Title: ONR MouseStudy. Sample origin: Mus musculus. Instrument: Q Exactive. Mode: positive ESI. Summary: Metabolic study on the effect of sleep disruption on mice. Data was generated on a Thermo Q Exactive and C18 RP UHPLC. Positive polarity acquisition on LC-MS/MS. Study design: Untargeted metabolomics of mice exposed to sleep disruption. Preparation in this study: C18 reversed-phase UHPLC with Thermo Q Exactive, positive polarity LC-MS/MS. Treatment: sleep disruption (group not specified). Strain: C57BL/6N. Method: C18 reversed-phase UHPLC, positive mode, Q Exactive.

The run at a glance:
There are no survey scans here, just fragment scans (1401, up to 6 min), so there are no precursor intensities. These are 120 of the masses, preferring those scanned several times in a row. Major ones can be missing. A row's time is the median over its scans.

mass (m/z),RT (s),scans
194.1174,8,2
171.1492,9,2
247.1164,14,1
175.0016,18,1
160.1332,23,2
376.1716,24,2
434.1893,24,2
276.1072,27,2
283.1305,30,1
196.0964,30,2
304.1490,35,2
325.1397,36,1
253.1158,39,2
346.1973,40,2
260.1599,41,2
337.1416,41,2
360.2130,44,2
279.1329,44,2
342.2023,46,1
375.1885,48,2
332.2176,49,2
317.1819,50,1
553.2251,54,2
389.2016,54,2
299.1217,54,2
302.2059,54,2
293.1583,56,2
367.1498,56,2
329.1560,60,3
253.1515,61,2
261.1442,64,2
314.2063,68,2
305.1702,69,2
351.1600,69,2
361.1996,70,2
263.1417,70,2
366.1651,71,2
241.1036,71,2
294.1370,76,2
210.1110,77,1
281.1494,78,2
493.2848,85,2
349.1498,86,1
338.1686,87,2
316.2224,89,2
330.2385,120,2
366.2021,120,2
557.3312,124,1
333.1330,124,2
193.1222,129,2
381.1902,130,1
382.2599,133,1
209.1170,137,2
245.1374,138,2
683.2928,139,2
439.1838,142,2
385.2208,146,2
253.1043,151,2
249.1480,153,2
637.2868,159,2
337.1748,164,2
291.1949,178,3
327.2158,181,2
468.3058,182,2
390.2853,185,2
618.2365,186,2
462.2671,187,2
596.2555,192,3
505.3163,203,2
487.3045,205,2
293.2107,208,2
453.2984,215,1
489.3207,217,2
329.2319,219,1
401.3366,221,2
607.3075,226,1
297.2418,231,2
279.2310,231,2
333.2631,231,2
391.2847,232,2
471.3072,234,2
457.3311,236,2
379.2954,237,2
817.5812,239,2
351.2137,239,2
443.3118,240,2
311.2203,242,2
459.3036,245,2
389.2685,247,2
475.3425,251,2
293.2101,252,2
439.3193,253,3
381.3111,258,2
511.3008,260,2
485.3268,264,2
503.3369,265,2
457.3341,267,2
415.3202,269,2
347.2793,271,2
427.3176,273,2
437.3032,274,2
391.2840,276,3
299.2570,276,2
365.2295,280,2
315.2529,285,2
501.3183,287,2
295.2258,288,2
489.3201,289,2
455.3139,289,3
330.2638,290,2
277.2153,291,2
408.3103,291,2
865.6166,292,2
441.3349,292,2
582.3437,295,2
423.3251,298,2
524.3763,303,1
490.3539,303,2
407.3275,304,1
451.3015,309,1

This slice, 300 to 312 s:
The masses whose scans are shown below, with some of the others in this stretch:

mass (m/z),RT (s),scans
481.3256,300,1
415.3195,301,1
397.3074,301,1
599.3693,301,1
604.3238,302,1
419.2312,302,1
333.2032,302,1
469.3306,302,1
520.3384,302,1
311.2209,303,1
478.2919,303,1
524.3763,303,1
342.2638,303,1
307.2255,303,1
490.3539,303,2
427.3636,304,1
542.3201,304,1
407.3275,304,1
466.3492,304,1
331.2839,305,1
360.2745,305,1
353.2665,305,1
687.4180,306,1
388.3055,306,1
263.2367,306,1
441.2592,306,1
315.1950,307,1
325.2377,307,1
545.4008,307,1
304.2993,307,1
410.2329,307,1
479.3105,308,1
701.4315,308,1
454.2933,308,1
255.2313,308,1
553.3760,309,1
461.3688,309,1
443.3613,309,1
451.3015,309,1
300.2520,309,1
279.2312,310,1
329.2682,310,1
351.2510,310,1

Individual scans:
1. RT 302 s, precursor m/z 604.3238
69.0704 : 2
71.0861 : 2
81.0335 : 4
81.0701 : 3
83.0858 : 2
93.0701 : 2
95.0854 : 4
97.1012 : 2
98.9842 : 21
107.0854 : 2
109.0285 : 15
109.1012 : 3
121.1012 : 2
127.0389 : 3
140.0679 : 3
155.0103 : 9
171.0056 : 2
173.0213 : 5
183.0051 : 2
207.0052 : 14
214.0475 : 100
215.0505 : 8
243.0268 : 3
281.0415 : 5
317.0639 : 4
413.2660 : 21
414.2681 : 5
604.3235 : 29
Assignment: C34H47NNaO7+; most likely C34H47NO7 as [M+Na]+. No structure assigned. This scan alone may not settle the call. (p = 0.78).
Structure candidates for C34H47NO7 [M+Na]+, most likely first:
- CC(CCC(=O)O)C1CCC2C3C(O)CC4CC(OC(=O)CC5C(=O)Nc6ccccc65)CCC4(C)C3CC(O)C12C (in silico) (14%)
- something else (86%)
Fragment ions:
- 109.0285: C6H5O2+
- 173.0213: C8H6NaO3+
- 214.0475: C10H9NNaO3+
- 281.0415: C14H10NaO5+
- 604.3235: precursor

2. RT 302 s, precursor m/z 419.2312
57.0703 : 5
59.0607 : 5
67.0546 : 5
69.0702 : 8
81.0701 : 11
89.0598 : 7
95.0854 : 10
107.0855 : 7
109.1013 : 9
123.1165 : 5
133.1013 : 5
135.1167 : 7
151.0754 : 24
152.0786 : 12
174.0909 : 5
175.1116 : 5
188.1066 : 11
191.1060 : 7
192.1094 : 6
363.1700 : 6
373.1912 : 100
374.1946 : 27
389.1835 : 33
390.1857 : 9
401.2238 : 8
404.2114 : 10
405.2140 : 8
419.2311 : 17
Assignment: Tentative composition C26H31N2O3+. (p = 0.50).
Fragment ions:
- 57.0703: C4H9+
- 59.0607: C2H7N2+
- 67.0546: C5H7+
- 69.0702: C5H9+
- 81.0701: C6H9+
- 95.0854: C7H11+
- 107.0855: C8H11+
- 109.1013: C8H13+
- 123.1165: C9H15+
- 135.1167: C10H15+
- 151.0754: C9H11O2+
- 174.0909: C11H12NO+
- 175.1116: C12H15O+
- 188.1066: C12H14NO+
- 191.1060: C12H15O2+
- 363.1700: C22H23N2O3+ (loss of C4H8)
- 373.1912: C24H25N2O2+ (loss of C2H6O)
- 389.1835: C24H25N2O3+ (loss of C2H6)
- 401.2238: C26H29N2O2+ (loss of H2O)
- 419.2311: precursor

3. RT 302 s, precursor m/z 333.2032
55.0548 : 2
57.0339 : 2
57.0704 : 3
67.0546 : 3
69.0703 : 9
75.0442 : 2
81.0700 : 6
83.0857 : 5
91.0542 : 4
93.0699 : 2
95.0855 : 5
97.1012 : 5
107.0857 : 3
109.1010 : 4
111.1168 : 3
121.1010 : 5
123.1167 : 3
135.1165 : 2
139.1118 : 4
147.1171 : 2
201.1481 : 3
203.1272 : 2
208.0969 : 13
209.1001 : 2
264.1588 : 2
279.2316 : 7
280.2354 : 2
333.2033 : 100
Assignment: Tentative composition C18H30NaO4+. (p = 0.59).
Fragment ions:
- 55.0548: C4H7+
- 57.0339: C3H5O+
- 57.0704: C4H9+
- 67.0546: C5H7+
- 69.0703: C5H9+
- 75.0442: C3H7O2+
- 81.0700: C6H9+
- 83.0857: C6H11+
- 91.0542: C7H7+
- 93.0699: C7H9+
- 95.0855: C7H11+
- 97.1012: C7H13+
- 107.0857: C8H11+
- 109.1010: C8H13+
- 111.1168: C8H15+
- 123.1167: C9H15+
- 135.1165: C10H15+ (loss of C8H15NaO4)
- 139.1118: C9H15O+ (loss of C9H15NaO3)
- 147.1171: C11H15+ (loss of C7H15NaO4)
- 201.1481: C11H21O3+ (loss of C7H9NaO)
- 203.1272: C10H19O4+ (loss of C8H11Na)
- 333.2033: precursor

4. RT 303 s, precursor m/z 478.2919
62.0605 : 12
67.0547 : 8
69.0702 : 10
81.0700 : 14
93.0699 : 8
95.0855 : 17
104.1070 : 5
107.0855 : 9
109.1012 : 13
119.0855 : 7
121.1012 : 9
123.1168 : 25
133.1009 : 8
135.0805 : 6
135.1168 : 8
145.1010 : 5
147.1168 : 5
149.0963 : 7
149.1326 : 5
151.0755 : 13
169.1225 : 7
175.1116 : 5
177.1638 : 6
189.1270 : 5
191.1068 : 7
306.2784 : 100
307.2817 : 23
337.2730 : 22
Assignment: [M+H]+ of C23H44NO7P; a weak lead is GP-NAE 18:2, CCCCCC=CCC=CCCCCCCCC(=O)NCCOP(=O)(O)OCC(O)CO or something close to it. (p = 0.52). Class: Glycerophospholipids.
Fragment ions:
- 62.0605: C2H8NO+
- 67.0547: C5H7+
- 69.0702: C5H9+
- 81.0700: C6H9+
- 93.0699: C7H9+
- 95.0855: C7H11+
- 104.1070: C5H14NO+
- 107.0855: C8H11+
- 109.1012: C8H13+
- 119.0855: C9H11+
- 123.1168: C9H15+
- 135.0805: C9H11O+
- 135.1168: C10H15+
- 145.1010: C11H13+
- 147.1168: C11H15+
- 149.0963: C10H13O+
- 149.1326: C11H17+
- 151.0755: C9H11O2+
- 169.1225: C10H17O2+
- 175.1116: C12H15O+
- 177.1638: C13H21+
- 189.1270: C13H17O+
- 191.1068: C12H15O2+
- 306.2784: C20H36NO+ (loss of C3H9O6P)
- 337.2730: C21H37O3+ (loss of C2H8NO4P)

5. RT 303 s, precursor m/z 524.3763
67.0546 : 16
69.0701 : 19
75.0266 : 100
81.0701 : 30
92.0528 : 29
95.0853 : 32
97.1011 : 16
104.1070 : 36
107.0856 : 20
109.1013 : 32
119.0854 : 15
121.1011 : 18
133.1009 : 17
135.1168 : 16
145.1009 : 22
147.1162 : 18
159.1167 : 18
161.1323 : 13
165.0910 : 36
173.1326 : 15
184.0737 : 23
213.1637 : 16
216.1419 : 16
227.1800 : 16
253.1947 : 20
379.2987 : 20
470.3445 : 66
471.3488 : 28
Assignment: C30H54NO4S+; most likely C30H53NO4S as [M+H]+. No structure assigned. (p = 0.91). Class: Steroids and steroid derivatives. This scan alone may not settle the call.
Structure candidates for C30H53NO4S [M+H]+, most likely first:
- CSCCNC(=O)C(C)CCCC(C)C1CCC2C3C(O)CC4CC(O)CCC4(C)C3CC(O)C12C (in silico) (19%)
- something else (81%)
Fragment ions:
- 67.0546: C5H7+
- 69.0701: C5H9+
- 75.0266: C3H7S+
- 81.0701: C6H9+
- 92.0528: C3H10NS+
- 95.0853: C7H11+
- 97.1011: C7H13+
- 104.1070: C5H14NO+
- 107.0856: C8H11+
- 109.1013: C8H13+
- 119.0854: C9H11+
- 135.1168: C10H15+
- 145.1009: C11H13+
- 147.1162: C11H15+
- 159.1167: C12H15+
- 161.1323: C12H17+
- 165.0910: C10H13O2+
- 173.1326: C13H17+
- 213.1637: C16H21+
- 216.1419: C11H22NOS+
- 227.1800: C17H23+
- 253.1947: C19H25+
- 379.2987: C27H39O+
- 470.3445: C30H48NOS+ (loss of 3 H2O)

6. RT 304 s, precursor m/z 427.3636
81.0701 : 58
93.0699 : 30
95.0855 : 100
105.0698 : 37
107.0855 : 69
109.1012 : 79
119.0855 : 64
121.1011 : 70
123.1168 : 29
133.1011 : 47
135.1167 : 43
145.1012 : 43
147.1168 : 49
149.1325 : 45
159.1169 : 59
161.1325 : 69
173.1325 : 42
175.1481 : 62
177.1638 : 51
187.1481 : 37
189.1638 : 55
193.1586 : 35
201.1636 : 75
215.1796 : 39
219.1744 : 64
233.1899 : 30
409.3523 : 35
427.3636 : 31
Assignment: Mass differences fit H2O to 409.3523. Ranked ion formulas (unconfirmed): C23H47N4O3+, score 0.85. If right, neutral C23H46N4O3, [M+H]+. Assuming C23H47N4O3+: assigned product ions: 409.3523 C23H45N4O2+, 233.1899 C16H25O+, 219.1744 C15H23O+, 215.1796 C16H23+, 201.1636 C15H21+, 193.1586 C13H21O+, 189.1638 C14H21+, 187.1481 C14H19+, 177.1638 C13H21+, 175.1481 C13H19+, 173.1325 C13H17+, 161.1325 C12H17+, 159.1169 C12H15+, 149.1325 C11H17+, 147.1168 C11H15+, 145.1012 C11H13+, 135.1167 C10H15+, 123.1168 C9H15+, 119.0855 C9H11+, 109.1012 C8H13+, 107.0855 C8H11+, 105.0698 C8H9+, 95.0855 C7H11+, 93.0699 C7H9+, 81.0701 C6H9+.

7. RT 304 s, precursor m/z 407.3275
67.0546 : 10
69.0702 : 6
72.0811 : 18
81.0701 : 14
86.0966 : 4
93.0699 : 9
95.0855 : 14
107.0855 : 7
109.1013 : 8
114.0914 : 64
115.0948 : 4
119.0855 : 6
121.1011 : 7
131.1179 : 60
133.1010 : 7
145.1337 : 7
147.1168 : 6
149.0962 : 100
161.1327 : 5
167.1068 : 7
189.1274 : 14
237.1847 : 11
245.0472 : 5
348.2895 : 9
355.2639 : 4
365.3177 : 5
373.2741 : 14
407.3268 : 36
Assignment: Tentative composition C24H43N2O3+. This scan alone may not settle the call. (p = 0.64).
Fragment ions:
- 67.0546: C5H7+
- 69.0702: C5H9+
- 72.0811: C4H10N+
- 81.0701: C6H9+
- 86.0966: C5H12N+
- 93.0699: C7H9+
- 95.0855: C7H11+
- 107.0855: C8H11+
- 109.1013: C8H13+
- 114.0914: C6H12NO+
- 119.0855: C9H11+
- 131.1179: C6H15N2O+
- 145.1337: C7H17N2O+
- 147.1168: C11H15+
- 149.0962: C10H13O+
- 161.1327: C12H17+
- 167.1068: C10H15O2+
- 189.1274: C13H17O+
- 237.1847: C15H25O2+ (loss of C9H18N2O)
- 348.2895: C22H38NO2+ (loss of C2H5NO)
- 365.3177: C22H41N2O2+ (loss of C2H2O)
- 407.3268: precursor

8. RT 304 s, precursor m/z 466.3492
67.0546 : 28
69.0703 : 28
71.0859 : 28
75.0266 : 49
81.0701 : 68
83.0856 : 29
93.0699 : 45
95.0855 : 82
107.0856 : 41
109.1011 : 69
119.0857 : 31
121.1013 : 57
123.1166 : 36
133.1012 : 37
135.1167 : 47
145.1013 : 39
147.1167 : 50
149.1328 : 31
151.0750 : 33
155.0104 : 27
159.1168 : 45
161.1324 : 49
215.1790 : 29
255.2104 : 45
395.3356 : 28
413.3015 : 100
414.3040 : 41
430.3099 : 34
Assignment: C27H48NO5+; most likely C27H44O5 as [M+NH4]+. No structure assigned. (p = 0.87).
Fragment ions:
- 67.0546: C5H7+
- 69.0703: C5H9+
- 71.0859: C5H11+
- 81.0701: C6H9+
- 83.0856: C6H11+
- 93.0699: C7H9+
- 95.0855: C7H11+
- 107.0856: C8H11+
- 109.1011: C8H13+
- 119.0857: C9H11+
- 123.1166: C9H15+
- 135.1167: C10H15+
- 145.1013: C11H13+
- 147.1167: C11H15+
- 149.1328: C11H17+
- 151.0750: C9H11O2+
- 159.1168: C12H15+
- 161.1324: C12H17+
- 215.1790: C16H23+
- 255.2104: C19H27+
- 430.3099: C27H42O4+•

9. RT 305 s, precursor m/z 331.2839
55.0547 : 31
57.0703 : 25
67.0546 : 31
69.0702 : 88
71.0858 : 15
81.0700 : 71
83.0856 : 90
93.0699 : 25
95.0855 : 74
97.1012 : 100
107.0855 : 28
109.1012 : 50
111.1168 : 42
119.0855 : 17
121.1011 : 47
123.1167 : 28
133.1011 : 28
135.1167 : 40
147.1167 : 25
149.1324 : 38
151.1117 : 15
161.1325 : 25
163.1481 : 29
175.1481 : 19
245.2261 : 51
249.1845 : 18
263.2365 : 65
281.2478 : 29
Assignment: C19H39O4+; most likely C19H38O4 as [M+H]+. No structure assigned. (p = 1.00). Class: Fatty Acyls.
Structure candidates for C19H38O4 [M+H]+, most likely first:
- methyl 9,18-dihydroxyoctadecanoate, COC(=O)CCCCCCCC(O)CCCCCCCCCO (18%)
- methyl 10,18-dihydroxyoctadecanoate, COC(=O)CCCCCCCCC(O)CCCCCCCCO (16%)
- methyl 9,10-dihydroxyoctadecanoate, CCCCCCCCC(O)C(O)CCCCCCCC(=O)OC (4%)
- something else (62%)
Fragment ions:
- 55.0547: C4H7+
- 57.0703: C4H9+
- 67.0546: C5H7+
- 69.0702: C5H9+
- 71.0858: C5H11+
- 81.0700: C6H9+
- 83.0856: C6H11+
- 93.0699: C7H9+
- 95.0855: C7H11+
- 97.1012: C7H13+
- 107.0855: C8H11+
- 109.1012: C8H13+
- 111.1168: C8H15+
- 119.0855: C9H11+
- 123.1167: C9H15+
- 135.1167: C10H15+
- 147.1167: C11H15+
- 149.1324: C11H17+
- 151.1117: C10H15O+
- 161.1325: C12H17+
- 163.1481: C12H19+
- 175.1481: C13H19+
- 245.2261: C18H29+
- 263.2365: C18H31O+
- 281.2478: C18H33O2+

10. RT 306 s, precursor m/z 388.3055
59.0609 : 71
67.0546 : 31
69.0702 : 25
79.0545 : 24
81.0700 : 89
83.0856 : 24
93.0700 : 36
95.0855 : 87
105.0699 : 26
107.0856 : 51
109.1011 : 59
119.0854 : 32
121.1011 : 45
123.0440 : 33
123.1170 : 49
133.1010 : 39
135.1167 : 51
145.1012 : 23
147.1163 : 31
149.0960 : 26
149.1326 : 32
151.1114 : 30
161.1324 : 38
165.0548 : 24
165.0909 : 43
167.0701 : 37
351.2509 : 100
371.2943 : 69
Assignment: Fragments with one fitting formula: 161.1324 C12H17+, 149.1326 C11H17+, 147.1163 C11H15+, 145.1012 C11H13+, 135.1167 C10H15+, 123.1170 C9H15+, 119.0854 C9H11+, 109.1011 C8H13+, 107.0856 C8H11+, 105.0699 C8H9+, 95.0855 C7H11+, 93.0700 C7H9+, 83.0856 C6H11+, 81.0700 C6H9+, 79.0545 C6H7+, 69.0702 C5H9+, 67.0546 C5H7+, 59.0609 C2H7N2+. Ranked ion formulas (unconfirmed): C21H42NO5+, score 0.41.

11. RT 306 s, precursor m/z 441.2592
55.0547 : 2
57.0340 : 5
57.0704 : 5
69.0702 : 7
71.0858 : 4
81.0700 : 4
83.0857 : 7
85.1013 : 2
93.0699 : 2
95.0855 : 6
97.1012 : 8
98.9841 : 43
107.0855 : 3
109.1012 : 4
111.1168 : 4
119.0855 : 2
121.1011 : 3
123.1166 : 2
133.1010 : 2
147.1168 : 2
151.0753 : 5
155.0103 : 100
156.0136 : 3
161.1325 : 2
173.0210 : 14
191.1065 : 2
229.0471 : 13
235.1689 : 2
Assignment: Tentatively the lipid LPG O-14:1 (C20H41O8P, [M+H]+). (p = 0.63).
Fragment ions:
- 57.0340: C3H5O+
- 57.0704: C4H9+
- 69.0702: C5H9+
- 81.0700: C6H9+
- 83.0857: C6H11+
- 95.0855: C7H11+
- 97.1012: C7H13+
- 98.9841: H4O4P+
- 151.0753: C9H11O2+
- 155.0103: C3H8O5P+
- 173.0210: C3H10O6P+
- 229.0471: C6H14O7P+

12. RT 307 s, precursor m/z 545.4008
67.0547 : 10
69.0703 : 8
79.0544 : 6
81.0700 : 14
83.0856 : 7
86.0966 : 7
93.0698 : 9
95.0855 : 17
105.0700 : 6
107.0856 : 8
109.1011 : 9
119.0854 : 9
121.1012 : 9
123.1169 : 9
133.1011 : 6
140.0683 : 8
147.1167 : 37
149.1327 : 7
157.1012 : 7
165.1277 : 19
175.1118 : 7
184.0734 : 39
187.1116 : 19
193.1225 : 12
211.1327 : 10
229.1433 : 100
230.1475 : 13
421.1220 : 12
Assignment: Fragments with one fitting formula: 165.1277 C11H17O+, 157.1012 C12H13+, 149.1327 C11H17+, 147.1167 C11H15+, 123.1169 C9H15+, 119.0854 C9H11+, 109.1011 C8H13+, 107.0856 C8H11+, 105.0700 C8H9+, 95.0855 C7H11+, 93.0698 C7H9+, 86.0966 C5H12N+, 83.0856 C6H11+, 81.0700 C6H9+, 79.0544 C6H7+, 69.0703 C5H9+, 67.0547 C5H7+.

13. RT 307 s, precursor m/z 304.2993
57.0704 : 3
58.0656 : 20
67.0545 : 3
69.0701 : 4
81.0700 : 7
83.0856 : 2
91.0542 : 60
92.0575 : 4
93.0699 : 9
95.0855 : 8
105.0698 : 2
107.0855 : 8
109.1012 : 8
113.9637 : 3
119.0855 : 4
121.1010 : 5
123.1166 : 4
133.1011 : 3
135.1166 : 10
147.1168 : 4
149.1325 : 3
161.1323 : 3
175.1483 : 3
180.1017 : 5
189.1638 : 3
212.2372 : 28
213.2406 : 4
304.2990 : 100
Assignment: Tentative composition C21H38N+. This scan alone may not settle the call. (p = 0.82).
Fragment ions:
- 57.0704: C4H9+
- 58.0656: C3H8N+
- 67.0545: C5H7+
- 69.0701: C5H9+
- 81.0700: C6H9+
- 83.0856: C6H11+
- 91.0542: C7H7+
- 93.0699: C7H9+
- 95.0855: C7H11+
- 105.0698: C8H9+ (loss of C13H29N)
- 107.0855: C8H11+ (loss of C13H27N)
- 109.1012: C8H13+ (loss of C13H25N)
- 119.0855: C9H11+ (loss of C12H27N)
- 123.1166: C9H15+ (loss of C12H23N)
- 135.1166: C10H15+ (loss of C11H23N)
- 147.1168: C11H15+ (loss of C10H23N)
- 149.1325: C11H17+ (loss of C10H21N)
- 161.1323: C12H17+ (loss of C9H21N)
- 175.1483: C13H19+ (loss of C8H19N)
- 189.1638: C14H21+ (loss of C7H17N)
- 212.2372: C14H30N+ (loss of C7H8)
- 304.2990: precursor

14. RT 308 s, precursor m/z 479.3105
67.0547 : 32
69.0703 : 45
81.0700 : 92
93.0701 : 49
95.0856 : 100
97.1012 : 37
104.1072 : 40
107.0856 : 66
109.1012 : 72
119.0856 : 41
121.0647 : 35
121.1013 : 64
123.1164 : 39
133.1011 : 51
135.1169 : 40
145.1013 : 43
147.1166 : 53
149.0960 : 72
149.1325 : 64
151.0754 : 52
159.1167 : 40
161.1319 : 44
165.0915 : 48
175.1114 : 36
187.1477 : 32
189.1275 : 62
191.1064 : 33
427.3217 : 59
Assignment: Fragments with one fitting formula: 161.1319 C12H17+, 159.1167 C12H15+, 149.1325 C11H17+, 147.1166 C11H15+, 145.1013 C11H13+, 135.1169 C10H15+, 123.1164 C9H15+, 119.0856 C9H11+, 109.1012 C8H13+, 107.0856 C8H11+, 104.1072 C5H14NO+, 97.1012 C7H13+, 95.0856 C7H11+, 93.0701 C7H9+, 81.0700 C6H9+, 69.0703 C5H9+, 67.0547 C5H7+. Ranked ion formulas (unconfirmed): C26H43N2O6+, score 0.37.

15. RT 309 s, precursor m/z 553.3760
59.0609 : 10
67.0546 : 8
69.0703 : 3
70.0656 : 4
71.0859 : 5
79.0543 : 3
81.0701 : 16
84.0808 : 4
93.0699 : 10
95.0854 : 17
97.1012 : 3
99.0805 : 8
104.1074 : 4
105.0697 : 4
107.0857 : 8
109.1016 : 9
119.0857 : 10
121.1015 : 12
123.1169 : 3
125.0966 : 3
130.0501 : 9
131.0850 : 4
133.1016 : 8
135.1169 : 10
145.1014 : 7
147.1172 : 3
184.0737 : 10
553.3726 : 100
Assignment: Fragments with one fitting formula: 147.1172 C11H15+, 145.1014 C11H13+, 135.1169 C10H15+, 131.0850 C10H11+, 130.0501 C5H8NO3+, 125.0966 C8H13O+, 123.1169 C9H15+, 119.0857 C9H11+, 109.1016 C8H13+, 107.0857 C8H11+, 105.0697 C8H9+, 104.1074 C5H14NO+, 99.0805 C6H11O+, 97.1012 C7H13+, 95.0854 C7H11+, 93.0699 C7H9+, 84.0808 C5H10N+, 81.0701 C6H9+, 79.0543 C6H7+, 71.0859 C5H11+, 70.0656 C4H8N+, 69.0703 C5H9+, 67.0546 C5H7+, 59.0609 C2H7N2+.

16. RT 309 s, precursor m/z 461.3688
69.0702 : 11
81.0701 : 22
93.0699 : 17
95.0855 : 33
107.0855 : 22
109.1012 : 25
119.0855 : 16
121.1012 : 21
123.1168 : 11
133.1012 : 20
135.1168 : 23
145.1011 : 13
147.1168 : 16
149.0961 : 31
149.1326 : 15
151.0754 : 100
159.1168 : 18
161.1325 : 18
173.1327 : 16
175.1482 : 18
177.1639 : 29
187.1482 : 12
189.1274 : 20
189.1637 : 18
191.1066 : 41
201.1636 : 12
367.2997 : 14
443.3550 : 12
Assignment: Fragments with one fitting formula: 173.1327 C13H17+, 161.1325 C12H17+, 159.1168 C12H15+, 149.1326 C11H17+, 149.0961 C10H13O+, 147.1168 C11H15+, 145.1011 C11H13+, 135.1168 C10H15+, 123.1168 C9H15+, 119.0855 C9H11+, 109.1012 C8H13+, 107.0855 C8H11+, 95.0855 C7H11+, 93.0699 C7H9+, 81.0701 C6H9+, 69.0702 C5H9+. Ranked ion formulas (unconfirmed): C23H49N4O5+, score 0.32.

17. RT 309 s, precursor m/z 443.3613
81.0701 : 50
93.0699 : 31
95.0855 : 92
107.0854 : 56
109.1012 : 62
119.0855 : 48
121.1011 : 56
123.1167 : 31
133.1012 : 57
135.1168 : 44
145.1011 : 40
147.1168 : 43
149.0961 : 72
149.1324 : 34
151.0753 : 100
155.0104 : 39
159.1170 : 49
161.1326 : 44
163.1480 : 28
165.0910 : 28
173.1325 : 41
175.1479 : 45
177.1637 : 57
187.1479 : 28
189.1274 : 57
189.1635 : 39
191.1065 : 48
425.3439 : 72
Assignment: Fragments with one fitting formula: 173.1325 C13H17+, 163.1480 C12H19+, 161.1326 C12H17+, 159.1170 C12H15+, 149.1324 C11H17+, 147.1168 C11H15+, 145.1011 C11H13+, 135.1168 C10H15+, 123.1167 C9H15+, 119.0855 C9H11+, 109.1012 C8H13+, 107.0854 C8H11+, 95.0855 C7H11+, 93.0699 C7H9+, 81.0701 C6H9+. Ranked ion formulas (unconfirmed): C28H47N2O2+, score 0.28.

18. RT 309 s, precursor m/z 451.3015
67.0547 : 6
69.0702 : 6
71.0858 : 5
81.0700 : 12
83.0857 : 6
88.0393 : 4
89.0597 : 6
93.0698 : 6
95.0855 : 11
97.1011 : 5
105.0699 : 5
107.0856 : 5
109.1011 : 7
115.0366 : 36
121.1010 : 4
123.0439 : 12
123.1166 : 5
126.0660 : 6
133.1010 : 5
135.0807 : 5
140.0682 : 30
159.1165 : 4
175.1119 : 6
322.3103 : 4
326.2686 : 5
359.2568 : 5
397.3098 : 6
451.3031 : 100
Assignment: C24H44NaO6+; most likely C24H44O6 as [M+Na]+. No structure assigned. (p = 0.71).
Fragment ions:
- 67.0547: C5H7+
- 69.0702: C5H9+
- 71.0858: C5H11+
- 81.0700: C6H9+
- 83.0857: C6H11+
- 93.0698: C7H9+
- 95.0855: C7H11+
- 97.1011: C7H13+
- 105.0699: C8H9+
- 107.0856: C8H11+
- 109.1011: C8H13+
- 115.0366: C3H8NaO3+
- 123.0439: C7H7O2+
- 123.1166: C9H15+
- 135.0807: C9H11O+
- 159.1165: C12H15+
- 175.1119: C12H15O+
- 451.3031: precursor

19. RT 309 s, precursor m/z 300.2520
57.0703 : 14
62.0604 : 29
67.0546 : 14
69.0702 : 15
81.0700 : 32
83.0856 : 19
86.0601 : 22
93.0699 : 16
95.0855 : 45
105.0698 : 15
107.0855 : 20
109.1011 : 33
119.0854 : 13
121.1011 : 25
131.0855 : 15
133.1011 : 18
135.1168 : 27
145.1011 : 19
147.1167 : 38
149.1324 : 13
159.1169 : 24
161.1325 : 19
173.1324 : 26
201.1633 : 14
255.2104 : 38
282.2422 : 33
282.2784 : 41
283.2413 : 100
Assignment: Mass differences fit H2O to 282.2422. Fragments with one fitting formula: 109.1011 C8H13+, 95.0855 C7H11+, 93.0699 C7H9+, 86.0601 C4H8NO+, 83.0856 C6H11+, 81.0700 C6H9+, 69.0702 C5H9+, 67.0546 C5H7+, 62.0604 C2H8NO+, 57.0703 C4H9+.

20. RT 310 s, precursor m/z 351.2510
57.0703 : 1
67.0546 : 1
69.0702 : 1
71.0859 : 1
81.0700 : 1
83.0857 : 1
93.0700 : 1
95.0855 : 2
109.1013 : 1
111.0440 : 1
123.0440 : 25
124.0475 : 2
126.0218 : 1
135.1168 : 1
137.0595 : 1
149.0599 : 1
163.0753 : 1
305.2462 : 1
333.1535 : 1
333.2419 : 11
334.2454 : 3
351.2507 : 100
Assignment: Tentative composition C21H35O4+. This scan alone may not settle the call. (p = 0.77).
Fragment ions:
- 67.0546: C5H7+
- 81.0700: C6H9+
- 95.0855: C7H11+
- 109.1013: C8H13+
- 123.0440: C7H7O2+
- 163.0753: C10H11O2+ (loss of C11H24O2)
- 305.2462: C20H33O2+ (loss of CH2O2)
- 333.2419: C21H33O3+ (loss of H2O)
- 351.2507: precursor

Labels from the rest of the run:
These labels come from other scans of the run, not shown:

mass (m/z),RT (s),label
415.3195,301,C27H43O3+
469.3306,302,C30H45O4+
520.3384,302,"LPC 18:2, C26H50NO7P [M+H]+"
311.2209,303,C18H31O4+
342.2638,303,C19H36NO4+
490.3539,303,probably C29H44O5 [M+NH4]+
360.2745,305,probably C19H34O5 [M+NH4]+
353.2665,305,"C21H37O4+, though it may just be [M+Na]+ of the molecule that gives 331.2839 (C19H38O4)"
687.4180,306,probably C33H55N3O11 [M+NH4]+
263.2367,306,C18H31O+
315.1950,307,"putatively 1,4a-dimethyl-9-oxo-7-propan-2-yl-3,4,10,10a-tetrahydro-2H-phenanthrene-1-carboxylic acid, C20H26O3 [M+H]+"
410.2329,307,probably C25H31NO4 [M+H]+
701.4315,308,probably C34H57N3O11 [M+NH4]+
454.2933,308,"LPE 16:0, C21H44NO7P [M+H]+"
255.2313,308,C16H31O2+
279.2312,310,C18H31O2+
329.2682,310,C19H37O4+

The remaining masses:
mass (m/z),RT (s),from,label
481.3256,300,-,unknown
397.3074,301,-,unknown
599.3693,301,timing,probably [M+NH4]+ of the molecule that gives 604.3238 (C34H47NO7)
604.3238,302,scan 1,probably C34H47NO7 [M+Na]+
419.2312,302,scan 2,tentatively C26H31N2O3+
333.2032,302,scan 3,tentatively C18H30NaO4+
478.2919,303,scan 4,"tentatively GP-NAE 18:2 or an isomer, C23H44NO7P [M+H]+"
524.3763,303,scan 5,probably C30H53NO4S [M+H]+
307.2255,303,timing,probably [M+H-2H2O]+ of the molecule that gives 360.2745 (C19H34O5)
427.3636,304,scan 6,unknown
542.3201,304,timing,probably [M+Na]+ of the molecule that gives 520.3384 (LPC 18:2)
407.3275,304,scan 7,tentatively C24H43N2O3+
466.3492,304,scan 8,probably C27H44O5 [M+NH4]+
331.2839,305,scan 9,probably C19H38O4 [M+H]+
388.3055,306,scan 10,unknown
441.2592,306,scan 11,"tentatively LPG O-14:1, C20H41O8P [M+H]+"
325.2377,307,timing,probably [M+H-H2O]+ of the molecule that gives 360.2745 (C19H34O5)
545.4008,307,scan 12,unknown
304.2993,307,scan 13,tentatively C21H38N+
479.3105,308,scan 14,unknown
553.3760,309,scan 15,unknown
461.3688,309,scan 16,unknown
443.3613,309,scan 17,unknown
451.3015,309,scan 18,probably C24H44O6 [M+Na]+
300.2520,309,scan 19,unknown
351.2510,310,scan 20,tentatively C21H35O4+

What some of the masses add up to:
- At 302 s, 2 masses probably come from one molecule, C34H47NO7: 604.3238 [M+Na]+ and 599.3693 [M+NH4]+.
- At 302 s, 2 masses probably come from one molecule, LPC 18:2 (C26H50NO7P): 520.3384 [M+H]+ and 542.3201 [M+Na]+.
- At 305 s, 3 masses probably come from one molecule, C19H34O5: 360.2745 [M+NH4]+, 325.2377 [M+H-H2O]+ and 307.2255 [M+H-2H2O]+.